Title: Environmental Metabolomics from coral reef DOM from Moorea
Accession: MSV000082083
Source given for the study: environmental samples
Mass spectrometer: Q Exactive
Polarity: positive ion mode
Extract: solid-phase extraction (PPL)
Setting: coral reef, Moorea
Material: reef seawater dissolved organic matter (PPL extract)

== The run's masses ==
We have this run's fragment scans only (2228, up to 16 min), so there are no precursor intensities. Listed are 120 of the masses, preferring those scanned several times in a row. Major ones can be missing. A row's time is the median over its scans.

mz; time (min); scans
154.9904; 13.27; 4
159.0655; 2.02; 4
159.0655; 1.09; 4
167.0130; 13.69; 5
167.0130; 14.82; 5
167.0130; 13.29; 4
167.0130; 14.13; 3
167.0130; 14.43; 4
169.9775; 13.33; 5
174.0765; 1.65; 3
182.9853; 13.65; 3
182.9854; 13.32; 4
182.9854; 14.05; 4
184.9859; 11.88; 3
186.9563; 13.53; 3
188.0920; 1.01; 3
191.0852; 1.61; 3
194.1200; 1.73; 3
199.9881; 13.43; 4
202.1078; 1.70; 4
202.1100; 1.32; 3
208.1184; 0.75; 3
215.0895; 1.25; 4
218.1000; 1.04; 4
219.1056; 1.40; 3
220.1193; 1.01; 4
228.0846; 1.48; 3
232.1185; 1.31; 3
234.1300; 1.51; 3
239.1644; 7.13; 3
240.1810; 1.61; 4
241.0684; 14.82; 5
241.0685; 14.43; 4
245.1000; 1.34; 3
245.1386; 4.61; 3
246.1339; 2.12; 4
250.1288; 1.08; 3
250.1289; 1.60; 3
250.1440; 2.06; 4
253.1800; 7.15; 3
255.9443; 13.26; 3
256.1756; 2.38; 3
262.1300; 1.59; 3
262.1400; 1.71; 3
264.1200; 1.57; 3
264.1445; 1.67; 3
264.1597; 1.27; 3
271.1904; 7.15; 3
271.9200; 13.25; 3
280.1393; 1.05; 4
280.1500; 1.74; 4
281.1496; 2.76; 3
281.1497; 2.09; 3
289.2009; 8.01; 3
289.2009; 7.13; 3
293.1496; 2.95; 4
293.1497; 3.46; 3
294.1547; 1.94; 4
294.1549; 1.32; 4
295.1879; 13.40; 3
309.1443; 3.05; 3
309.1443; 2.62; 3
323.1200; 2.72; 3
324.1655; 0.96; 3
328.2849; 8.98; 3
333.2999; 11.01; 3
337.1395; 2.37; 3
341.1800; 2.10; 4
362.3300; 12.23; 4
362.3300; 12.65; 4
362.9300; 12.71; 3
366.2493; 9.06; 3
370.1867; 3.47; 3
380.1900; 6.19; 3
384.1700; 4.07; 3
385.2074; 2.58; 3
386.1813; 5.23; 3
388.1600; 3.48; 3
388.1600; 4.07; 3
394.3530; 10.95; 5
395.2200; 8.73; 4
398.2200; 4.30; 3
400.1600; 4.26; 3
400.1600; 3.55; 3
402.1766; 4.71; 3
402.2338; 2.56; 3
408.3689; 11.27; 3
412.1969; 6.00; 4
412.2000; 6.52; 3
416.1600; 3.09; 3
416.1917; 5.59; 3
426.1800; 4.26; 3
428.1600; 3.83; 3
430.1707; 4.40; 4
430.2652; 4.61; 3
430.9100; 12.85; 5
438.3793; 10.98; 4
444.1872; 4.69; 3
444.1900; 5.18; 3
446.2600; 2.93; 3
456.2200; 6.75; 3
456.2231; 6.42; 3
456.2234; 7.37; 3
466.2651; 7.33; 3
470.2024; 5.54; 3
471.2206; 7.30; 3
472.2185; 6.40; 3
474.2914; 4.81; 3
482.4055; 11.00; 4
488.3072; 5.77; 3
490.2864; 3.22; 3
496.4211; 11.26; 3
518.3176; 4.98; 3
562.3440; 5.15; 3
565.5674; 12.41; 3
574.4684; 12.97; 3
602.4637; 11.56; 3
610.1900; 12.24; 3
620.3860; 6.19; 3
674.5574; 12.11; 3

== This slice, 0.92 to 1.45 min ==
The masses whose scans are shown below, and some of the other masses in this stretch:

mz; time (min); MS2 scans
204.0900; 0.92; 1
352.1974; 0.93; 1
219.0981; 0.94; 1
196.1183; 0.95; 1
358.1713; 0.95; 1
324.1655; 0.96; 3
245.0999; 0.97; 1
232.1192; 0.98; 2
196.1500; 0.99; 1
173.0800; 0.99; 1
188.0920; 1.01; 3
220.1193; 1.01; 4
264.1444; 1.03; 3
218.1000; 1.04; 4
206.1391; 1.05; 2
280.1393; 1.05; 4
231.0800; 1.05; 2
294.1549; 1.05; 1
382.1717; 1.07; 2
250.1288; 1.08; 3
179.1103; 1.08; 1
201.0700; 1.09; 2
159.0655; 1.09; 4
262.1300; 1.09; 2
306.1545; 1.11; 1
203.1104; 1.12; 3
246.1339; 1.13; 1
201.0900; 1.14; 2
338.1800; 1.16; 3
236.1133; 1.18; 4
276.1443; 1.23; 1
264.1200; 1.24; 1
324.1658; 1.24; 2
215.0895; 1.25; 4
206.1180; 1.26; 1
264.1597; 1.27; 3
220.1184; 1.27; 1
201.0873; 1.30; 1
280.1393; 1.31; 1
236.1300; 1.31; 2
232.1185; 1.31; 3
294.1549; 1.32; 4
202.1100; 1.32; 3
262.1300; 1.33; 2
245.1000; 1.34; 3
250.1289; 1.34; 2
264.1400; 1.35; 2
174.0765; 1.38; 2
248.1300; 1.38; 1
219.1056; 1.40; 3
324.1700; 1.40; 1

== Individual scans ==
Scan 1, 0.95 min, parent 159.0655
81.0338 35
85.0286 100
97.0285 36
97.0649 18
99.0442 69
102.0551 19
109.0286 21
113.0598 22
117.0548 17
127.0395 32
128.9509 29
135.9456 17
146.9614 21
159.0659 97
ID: The ion is C7H11O4+.
Annotated peaks: 81.0338 C5H5O+ loss of C2H6O3 | 85.0286 C4H5O2+ loss of C3H6O2 | 97.0285 C5H5O2+ loss of C2H6O2 | 97.0649 C6H9O+ loss of CH2O3 | 99.0442 C5H7O2+ loss of C2H4O2 | 109.0286 C6H5O2+ | 113.0598 C6H9O2+ loss of CH2O2 | 117.0548 C5H9O3+ loss of C2H2O | 127.0395 C6H7O3+ loss of CH4O | 159.0659 C7H11O4+ precursor

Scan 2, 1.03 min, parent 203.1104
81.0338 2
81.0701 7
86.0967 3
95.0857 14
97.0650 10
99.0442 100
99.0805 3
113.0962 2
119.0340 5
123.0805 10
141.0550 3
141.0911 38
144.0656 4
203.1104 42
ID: Ion formula probably C10H19O2S+.
Annotated peaks: 81.0701 C6H9+ | 95.0857 C7H11+ | 97.0650 C6H9O+ | 99.0442 C5H7O2+ | 123.0805 C8H11O+ | 141.0911 C8H13O2+ loss of C2H6S | 203.1104 C10H19O2S+ precursor

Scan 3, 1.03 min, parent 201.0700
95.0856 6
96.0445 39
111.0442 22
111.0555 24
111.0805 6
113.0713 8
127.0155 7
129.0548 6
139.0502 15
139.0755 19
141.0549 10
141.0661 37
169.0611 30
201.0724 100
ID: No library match. No formula scored well. Fragments with one fitting formula: 141.0661 C6H9N2O2+, 139.0502 C6H7N2O2+, 113.0713 C5H9N2O+, 111.0805 C7H11O+, 111.0555 C5H7N2O+, 111.0442 C6H7O2+, 96.0445 C5H6NO+, 95.0856 C7H11+.

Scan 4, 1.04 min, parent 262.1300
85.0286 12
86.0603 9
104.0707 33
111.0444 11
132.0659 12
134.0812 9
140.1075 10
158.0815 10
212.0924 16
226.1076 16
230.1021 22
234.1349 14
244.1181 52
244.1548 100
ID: Ion formula probably C11H20NO6+.
Annotated peaks: 85.0286 C4H5O2+ | 86.0603 C4H8NO+ | 104.0707 C4H10NO2+ | 111.0444 C6H7O2+ | 132.0659 C5H10NO3+ | 134.0812 C5H12NO3+ | 140.1075 C8H14NO+ | 158.0815 C7H12NO3+ | 212.0924 C10H14NO4+ | 226.1076 C11H16NO4+ loss of 2 H2O | 230.1021 C10H16NO5+ loss of CH4O | 244.1181 C11H18NO5+ loss of H2O

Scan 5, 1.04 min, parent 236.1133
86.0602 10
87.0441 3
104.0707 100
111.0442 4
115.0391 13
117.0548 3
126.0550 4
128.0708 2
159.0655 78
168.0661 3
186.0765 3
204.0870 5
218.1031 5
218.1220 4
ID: Ion C9H18NO6+, likely [M+H]+ of C9H17NO6; structure open.
Annotated peaks: 86.0602 C4H8NO+ | 104.0707 C4H10NO2+ | 115.0391 C5H7O3+ | 126.0550 C6H8NO2+ | 159.0655 C7H11O4+ loss of C2H7NO2 | 204.0870 C8H14NO5+ loss of CH4O | 218.1031 C9H16NO5+ loss of H2O

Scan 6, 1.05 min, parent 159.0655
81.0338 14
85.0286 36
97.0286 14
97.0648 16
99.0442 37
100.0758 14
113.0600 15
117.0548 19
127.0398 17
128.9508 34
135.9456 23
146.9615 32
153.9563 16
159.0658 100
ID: Ion C7H11O4+, likely [M+H]+ of C7H10O4; structure open.

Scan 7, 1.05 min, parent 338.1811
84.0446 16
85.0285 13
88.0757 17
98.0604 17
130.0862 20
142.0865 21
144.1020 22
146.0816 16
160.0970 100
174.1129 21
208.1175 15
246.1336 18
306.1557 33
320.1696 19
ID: The ion is C14H28NO8+. Likely class: Organooxygen compounds.
Annotated peaks: 84.0446 C4H6NO+ | 85.0285 C4H5O2+ | 88.0757 C4H10NO+ | 98.0604 C5H8NO+ | 130.0862 C6H12NO2+ | 142.0865 C7H12NO2+ | 144.1020 C7H14NO2+ | 146.0816 C6H12NO3+ | 160.0970 C7H14NO3+ | 174.1129 C8H16NO3+ | 208.1175 C8H18NO5+ | 246.1336 C11H20NO5+ loss of C3H8O3 | 306.1557 C13H24NO7+ loss of CH4O | 320.1696 C14H26NO7+ loss of H2O

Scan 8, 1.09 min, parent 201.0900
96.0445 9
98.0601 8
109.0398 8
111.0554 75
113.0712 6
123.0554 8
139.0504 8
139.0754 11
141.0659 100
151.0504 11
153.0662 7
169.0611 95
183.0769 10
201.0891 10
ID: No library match. No formula scored well.

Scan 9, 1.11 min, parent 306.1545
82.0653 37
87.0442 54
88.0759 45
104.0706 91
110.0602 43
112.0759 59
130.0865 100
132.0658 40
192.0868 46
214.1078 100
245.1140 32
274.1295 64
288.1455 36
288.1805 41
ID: Ion formula probably C13H24NO7+.
Annotated peaks: 82.0653 C5H8N+ | 87.0442 C4H7O2+ | 88.0759 C4H10NO+ | 104.0706 C4H10NO2+ | 110.0602 C6H8NO+ | 112.0759 C6H10NO+ | 130.0865 C6H12NO2+ | 132.0658 C5H10NO3+ | 192.0868 C7H14NO5+ | 214.1078 C10H16NO4+ loss of C3H8O3 | 274.1295 C12H20NO6+ loss of CH4O | 288.1455 C13H22NO6+ loss of H2O

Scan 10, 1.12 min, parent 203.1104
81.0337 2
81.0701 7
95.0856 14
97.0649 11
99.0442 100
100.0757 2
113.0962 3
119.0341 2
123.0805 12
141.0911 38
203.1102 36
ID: Ion formula probably C10H19O2S+.
Annotated peaks: 81.0701 C6H9+ | 95.0856 C7H11+ | 97.0649 C6H9O+ | 99.0442 C5H7O2+ | 123.0805 C8H11O+ | 141.0911 C8H13O2+ loss of C2H6S | 203.1102 C10H19O2S+ precursor

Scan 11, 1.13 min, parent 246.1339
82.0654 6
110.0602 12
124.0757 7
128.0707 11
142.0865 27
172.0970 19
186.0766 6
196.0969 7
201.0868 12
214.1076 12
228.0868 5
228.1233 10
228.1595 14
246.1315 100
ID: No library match. No formula scored well. Mass differences fit H2O to 228.1233, CH4O to 214.1076. Fragments with one fitting formula: 172.0970 C8H14NO3+, 142.0865 C7H12NO2+, 128.0707 C6H10NO2+, 124.0757 C7H10NO+, 110.0602 C6H8NO+, 82.0654 C5H8N+.

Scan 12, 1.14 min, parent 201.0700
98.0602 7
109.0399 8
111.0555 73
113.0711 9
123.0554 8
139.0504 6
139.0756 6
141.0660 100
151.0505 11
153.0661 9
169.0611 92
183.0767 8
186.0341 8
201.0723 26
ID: Ion formula probably C8H13N2O2S+. A better scan would help confirm this.
Annotated peaks: 98.0602 C5H8NO+ | 109.0399 C5H5N2O+ loss of C3H8OS | 111.0555 C5H7N2O+ loss of C3H6OS | 113.0711 C5H9N2O+ loss of C3H4OS | 123.0554 C6H7N2O+ loss of C2H6OS | 139.0504 C6H7N2O2+ loss of C2H6S | 139.0756 C8H11O2+ loss of H2N2S | 141.0660 C6H9N2O2+ loss of C2H4S | 151.0505 C7H7N2O2+ | 153.0661 C7H9N2O2+ loss of CH4S

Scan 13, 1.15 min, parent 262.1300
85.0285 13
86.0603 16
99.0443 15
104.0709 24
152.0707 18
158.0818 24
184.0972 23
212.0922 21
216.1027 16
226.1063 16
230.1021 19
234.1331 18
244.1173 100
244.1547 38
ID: Ion formula probably C11H20NO6+.
Annotated peaks: 85.0285 C4H5O2+ | 86.0603 C4H8NO+ | 99.0443 C5H7O2+ | 104.0709 C4H10NO2+ | 152.0707 C8H10NO2+ | 158.0818 C7H12NO3+ | 184.0972 C9H14NO3+ loss of C2H6O3 | 212.0922 C10H14NO4+ | 230.1021 C10H16NO5+ loss of CH4O | 234.1331 C10H20NO5+ loss of CO | 244.1173 C11H18NO5+ loss of H2O

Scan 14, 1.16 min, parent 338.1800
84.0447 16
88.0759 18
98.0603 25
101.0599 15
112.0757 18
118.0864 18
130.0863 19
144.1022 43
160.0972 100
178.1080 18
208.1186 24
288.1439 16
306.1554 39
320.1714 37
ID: Ion C14H28NO8+, likely [M+H]+ of C14H27NO8; structure open.
Annotated peaks: 84.0447 C4H6NO+ | 88.0759 C4H10NO+ | 98.0603 C5H8NO+ | 101.0599 C5H9O2+ | 112.0757 C6H10NO+ | 118.0864 C5H12NO2+ | 130.0863 C6H12NO2+ | 144.1022 C7H14NO2+ | 160.0972 C7H14NO3+ | 178.1080 C7H16NO4+ | 208.1186 C8H18NO5+ | 288.1439 C13H22NO6+ | 306.1554 C13H24NO7+ loss of CH4O | 320.1714 C14H26NO7+ loss of H2O

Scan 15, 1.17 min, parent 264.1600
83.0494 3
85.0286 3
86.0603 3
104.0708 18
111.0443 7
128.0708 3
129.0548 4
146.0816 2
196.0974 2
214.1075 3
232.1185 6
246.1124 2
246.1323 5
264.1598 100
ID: The ion is C15H22NO3+.
Annotated peaks: 83.0494 C5H7O+ | 85.0286 C4H5O2+ | 86.0603 C4H8NO+ | 104.0708 C4H10NO2+ | 111.0443 C6H7O2+ | 128.0708 C6H10NO2+ | 129.0548 C6H9O3+ | 146.0816 C6H12NO3+ | 196.0974 C10H14NO3+ loss of C5H8 | 264.1598 C15H22NO3+ precursor

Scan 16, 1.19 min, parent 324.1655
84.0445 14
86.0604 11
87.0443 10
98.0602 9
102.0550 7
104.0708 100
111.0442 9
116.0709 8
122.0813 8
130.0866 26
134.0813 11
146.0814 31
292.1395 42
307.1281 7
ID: Ion formula probably C13H26NO8+.
Annotated peaks: 84.0445 C4H6NO+ | 86.0604 C4H8NO+ | 87.0443 C4H7O2+ | 98.0602 C5H8NO+ | 102.0550 C4H8NO2+ | 104.0708 C4H10NO2+ | 111.0442 C6H7O2+ | 116.0709 C5H10NO2+ | 122.0813 C4H12NO3+ | 130.0866 C6H12NO2+ | 134.0813 C5H12NO3+ | 146.0814 C6H12NO3+ | 292.1395 C12H22NO7+ loss of CH4O

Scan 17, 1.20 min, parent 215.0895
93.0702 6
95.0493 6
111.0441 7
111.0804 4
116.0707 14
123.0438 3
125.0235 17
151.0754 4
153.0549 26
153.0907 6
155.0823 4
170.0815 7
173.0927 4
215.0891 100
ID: Ion formula probably C8H16NaO5+.

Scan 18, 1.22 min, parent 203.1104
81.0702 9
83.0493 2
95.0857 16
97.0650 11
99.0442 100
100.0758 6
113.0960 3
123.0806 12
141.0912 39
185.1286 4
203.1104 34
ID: Ion formula probably C10H19O2S+.
Annotated peaks: 81.0702 C6H9+ | 95.0857 C7H11+ | 97.0650 C6H9O+ | 99.0442 C5H7O2+ | 123.0806 C8H11O+ | 141.0912 C8H13O2+ loss of C2H6S | 203.1104 C10H19O2S+ precursor

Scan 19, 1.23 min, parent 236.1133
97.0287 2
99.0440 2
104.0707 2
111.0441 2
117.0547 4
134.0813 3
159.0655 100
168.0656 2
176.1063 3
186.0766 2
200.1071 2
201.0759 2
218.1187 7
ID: [M+NH4]+ of C9H14O6, probably triacetin, CC(=O)OCC(COC(C)=O)OC(C)=O.
Annotated peaks: 117.0547 C5H9O3+ | 159.0655 C7H11O4+ loss of C2H7NO2
Chance of each structure for C9H14O6 [M+NH4]+: 0.80 triacetin, CC(=O)OCC(COC(C)=O)OC(C)=O | 0.04 1,1-diacetyloxypropan-2-yl acetate, CC(=O)OC(C)C(OC(C)=O)OC(C)=O | 0.16 something else

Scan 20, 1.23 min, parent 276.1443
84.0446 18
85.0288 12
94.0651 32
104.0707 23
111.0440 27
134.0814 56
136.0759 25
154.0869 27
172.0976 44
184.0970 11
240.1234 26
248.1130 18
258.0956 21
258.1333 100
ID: The ion is C12H22NO6+.
Annotated peaks: 84.0446 C4H6NO+ | 85.0288 C4H5O2+ | 94.0651 C6H8N+ | 104.0707 C4H10NO2+ | 111.0440 C6H7O2+ | 134.0814 C5H12NO3+ | 136.0759 C8H10NO+ | 154.0869 C8H12NO2+ | 172.0976 C8H14NO3+ | 184.0970 C9H14NO3+ loss of C3H8O3 | 240.1234 C12H18NO4+ loss of 2 H2O | 248.1130 C10H18NO6+ loss of C2H4 | 258.1333 C12H20NO5+ loss of H2O

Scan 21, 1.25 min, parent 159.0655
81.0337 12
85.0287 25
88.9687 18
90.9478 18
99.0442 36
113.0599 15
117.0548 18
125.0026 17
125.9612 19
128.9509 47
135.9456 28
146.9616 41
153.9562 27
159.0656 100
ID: The ion is C7H11O4+. Possibly formed in the source. Much of the strong signal is not assigned to this ion.

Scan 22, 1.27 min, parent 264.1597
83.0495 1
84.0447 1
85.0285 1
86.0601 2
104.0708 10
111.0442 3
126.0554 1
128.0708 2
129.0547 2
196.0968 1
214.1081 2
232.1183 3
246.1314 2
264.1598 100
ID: The ion is C15H22NO3+.
Annotated peaks: 83.0495 C5H7O+ | 84.0447 C4H6NO+ | 85.0285 C4H5O2+ | 86.0601 C4H8NO+ | 104.0708 C4H10NO2+ | 111.0442 C6H7O2+ | 126.0554 C6H8NO2+ | 128.0708 C6H10NO2+ | 129.0547 C6H9O3+ | 196.0968 C10H14NO3+ loss of C5H8 | 264.1598 C15H22NO3+ precursor

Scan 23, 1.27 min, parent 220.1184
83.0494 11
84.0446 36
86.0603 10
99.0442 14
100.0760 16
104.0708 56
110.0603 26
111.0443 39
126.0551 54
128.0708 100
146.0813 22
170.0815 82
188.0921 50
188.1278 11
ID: The ion is C9H18NO5+.
Annotated peaks: 83.0494 C5H7O+ | 84.0446 C4H6NO+ | 86.0603 C4H8NO+ | 99.0442 C5H7O2+ | 100.0760 C5H10NO+ | 104.0708 C4H10NO2+ | 110.0603 C6H8NO+ | 111.0443 C6H7O2+ | 126.0551 C6H8NO2+ | 128.0708 C6H10NO2+ loss of C3H8O3 | 146.0813 C6H12NO3+ loss of C3H6O2 | 170.0815 C8H12NO3+ | 188.0921 C8H14NO4+ loss of CH4O

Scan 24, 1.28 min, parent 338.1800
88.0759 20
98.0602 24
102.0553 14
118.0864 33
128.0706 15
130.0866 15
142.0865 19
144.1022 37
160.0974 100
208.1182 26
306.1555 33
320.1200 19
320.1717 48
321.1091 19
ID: Ion C14H28NO8+, likely [M+H]+ of C14H27NO8; structure open. Likely class: Organooxygen compounds.
Annotated peaks: 88.0759 C4H10NO+ | 98.0602 C5H8NO+ | 102.0553 C4H8NO2+ | 118.0864 C5H12NO2+ | 128.0706 C6H10NO2+ | 130.0866 C6H12NO2+ | 142.0865 C7H12NO2+ | 144.1022 C7H14NO2+ | 160.0974 C7H14NO3+ | 208.1182 C8H18NO5+ | 306.1555 C13H24NO7+ loss of CH4O | 320.1717 C14H26NO7+ loss of H2O

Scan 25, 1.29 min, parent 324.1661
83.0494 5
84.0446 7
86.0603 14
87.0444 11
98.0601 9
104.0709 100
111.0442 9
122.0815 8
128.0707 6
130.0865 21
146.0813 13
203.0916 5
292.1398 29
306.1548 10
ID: Ion formula probably C13H26NO8+.
Annotated peaks: 83.0494 C5H7O+ | 84.0446 C4H6NO+ | 86.0603 C4H8NO+ | 87.0444 C4H7O2+ | 98.0601 C5H8NO+ | 104.0709 C4H10NO2+ | 111.0442 C6H7O2+ | 122.0815 C4H12NO3+ | 128.0707 C6H10NO2+ | 130.0865 C6H12NO2+ | 146.0813 C6H12NO3+ | 203.0916 C9H15O5+ | 292.1398 C12H22NO7+ loss of CH4O | 306.1548 C13H24NO7+ loss of H2O

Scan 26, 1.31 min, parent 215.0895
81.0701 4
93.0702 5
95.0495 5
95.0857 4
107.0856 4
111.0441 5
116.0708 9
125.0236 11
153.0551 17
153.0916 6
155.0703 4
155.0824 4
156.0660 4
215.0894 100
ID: Ion formula probably C8H16NaO5+.

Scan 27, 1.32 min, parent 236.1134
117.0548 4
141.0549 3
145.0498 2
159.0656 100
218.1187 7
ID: [M+NH4]+ of C9H14O6, probably triacetin, CC(=O)OCC(COC(C)=O)OC(C)=O.
Annotated peaks: 159.0656 C7H11O4+ loss of C2H7NO2
Chance of each structure for C9H14O6 [M+NH4]+: 0.80 triacetin, CC(=O)OCC(COC(C)=O)OC(C)=O | 0.04 1,1-diacetyloxypropan-2-yl acetate, CC(=O)OC(C)C(OC(C)=O)OC(C)=O | 0.16 something else

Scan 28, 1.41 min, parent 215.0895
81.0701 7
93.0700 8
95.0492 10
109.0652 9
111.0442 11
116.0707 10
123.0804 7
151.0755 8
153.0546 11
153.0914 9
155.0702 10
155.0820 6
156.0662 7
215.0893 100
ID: Ion formula probably C8H16NaO5+.
Annotated peaks: 81.0701 C6H9+ | 93.0700 C7H9+ | 95.0492 C6H7O+ | 109.0652 C7H9O+ | 111.0442 C6H7O2+ | 123.0804 C8H11O+ | 155.0702 C8H11O3+ | 215.0893 C8H16NaO5+ precursor

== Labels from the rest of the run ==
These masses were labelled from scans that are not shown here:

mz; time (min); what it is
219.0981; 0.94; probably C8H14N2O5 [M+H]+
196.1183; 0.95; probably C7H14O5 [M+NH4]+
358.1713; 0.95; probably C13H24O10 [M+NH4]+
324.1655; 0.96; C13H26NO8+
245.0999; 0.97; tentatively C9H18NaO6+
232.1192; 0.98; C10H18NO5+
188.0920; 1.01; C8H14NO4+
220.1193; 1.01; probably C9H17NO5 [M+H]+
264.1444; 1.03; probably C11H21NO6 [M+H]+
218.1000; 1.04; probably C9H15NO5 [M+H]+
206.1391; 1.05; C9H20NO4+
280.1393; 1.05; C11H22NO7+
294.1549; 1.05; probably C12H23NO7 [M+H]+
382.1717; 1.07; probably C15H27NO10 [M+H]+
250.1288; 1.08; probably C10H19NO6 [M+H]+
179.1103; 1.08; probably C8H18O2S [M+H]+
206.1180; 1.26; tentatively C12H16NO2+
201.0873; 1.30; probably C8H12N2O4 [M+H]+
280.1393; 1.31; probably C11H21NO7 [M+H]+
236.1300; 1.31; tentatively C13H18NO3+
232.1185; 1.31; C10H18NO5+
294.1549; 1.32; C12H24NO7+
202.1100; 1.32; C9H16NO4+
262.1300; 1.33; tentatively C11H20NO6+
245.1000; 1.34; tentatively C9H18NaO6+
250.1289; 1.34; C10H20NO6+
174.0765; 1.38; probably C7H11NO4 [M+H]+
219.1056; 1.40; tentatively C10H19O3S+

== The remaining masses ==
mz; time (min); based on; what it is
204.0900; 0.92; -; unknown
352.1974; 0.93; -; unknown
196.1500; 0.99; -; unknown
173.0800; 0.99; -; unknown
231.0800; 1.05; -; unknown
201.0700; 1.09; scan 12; tentatively C8H13N2O2S+
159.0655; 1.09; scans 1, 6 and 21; probably C7H10O4 [M+H]+
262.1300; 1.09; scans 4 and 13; tentatively C11H20NO6+
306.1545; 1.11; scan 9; tentatively C13H24NO7+
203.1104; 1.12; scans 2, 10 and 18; tentatively C10H19O2S+
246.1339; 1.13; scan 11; unknown
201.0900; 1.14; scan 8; unknown
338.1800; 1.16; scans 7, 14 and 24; probably C14H27NO8 [M+H]+
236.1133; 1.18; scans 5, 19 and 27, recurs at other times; likely triacetin, C9H14O6 [M+NH4]+ (perhaps background, or a peak's tail)
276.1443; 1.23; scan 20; C12H22NO6+
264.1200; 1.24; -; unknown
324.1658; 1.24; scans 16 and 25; tentatively C13H26NO8+
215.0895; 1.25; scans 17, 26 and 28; tentatively C8H16NaO5+
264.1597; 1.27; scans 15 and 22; C15H22NO3+
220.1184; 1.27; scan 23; C9H18NO5+
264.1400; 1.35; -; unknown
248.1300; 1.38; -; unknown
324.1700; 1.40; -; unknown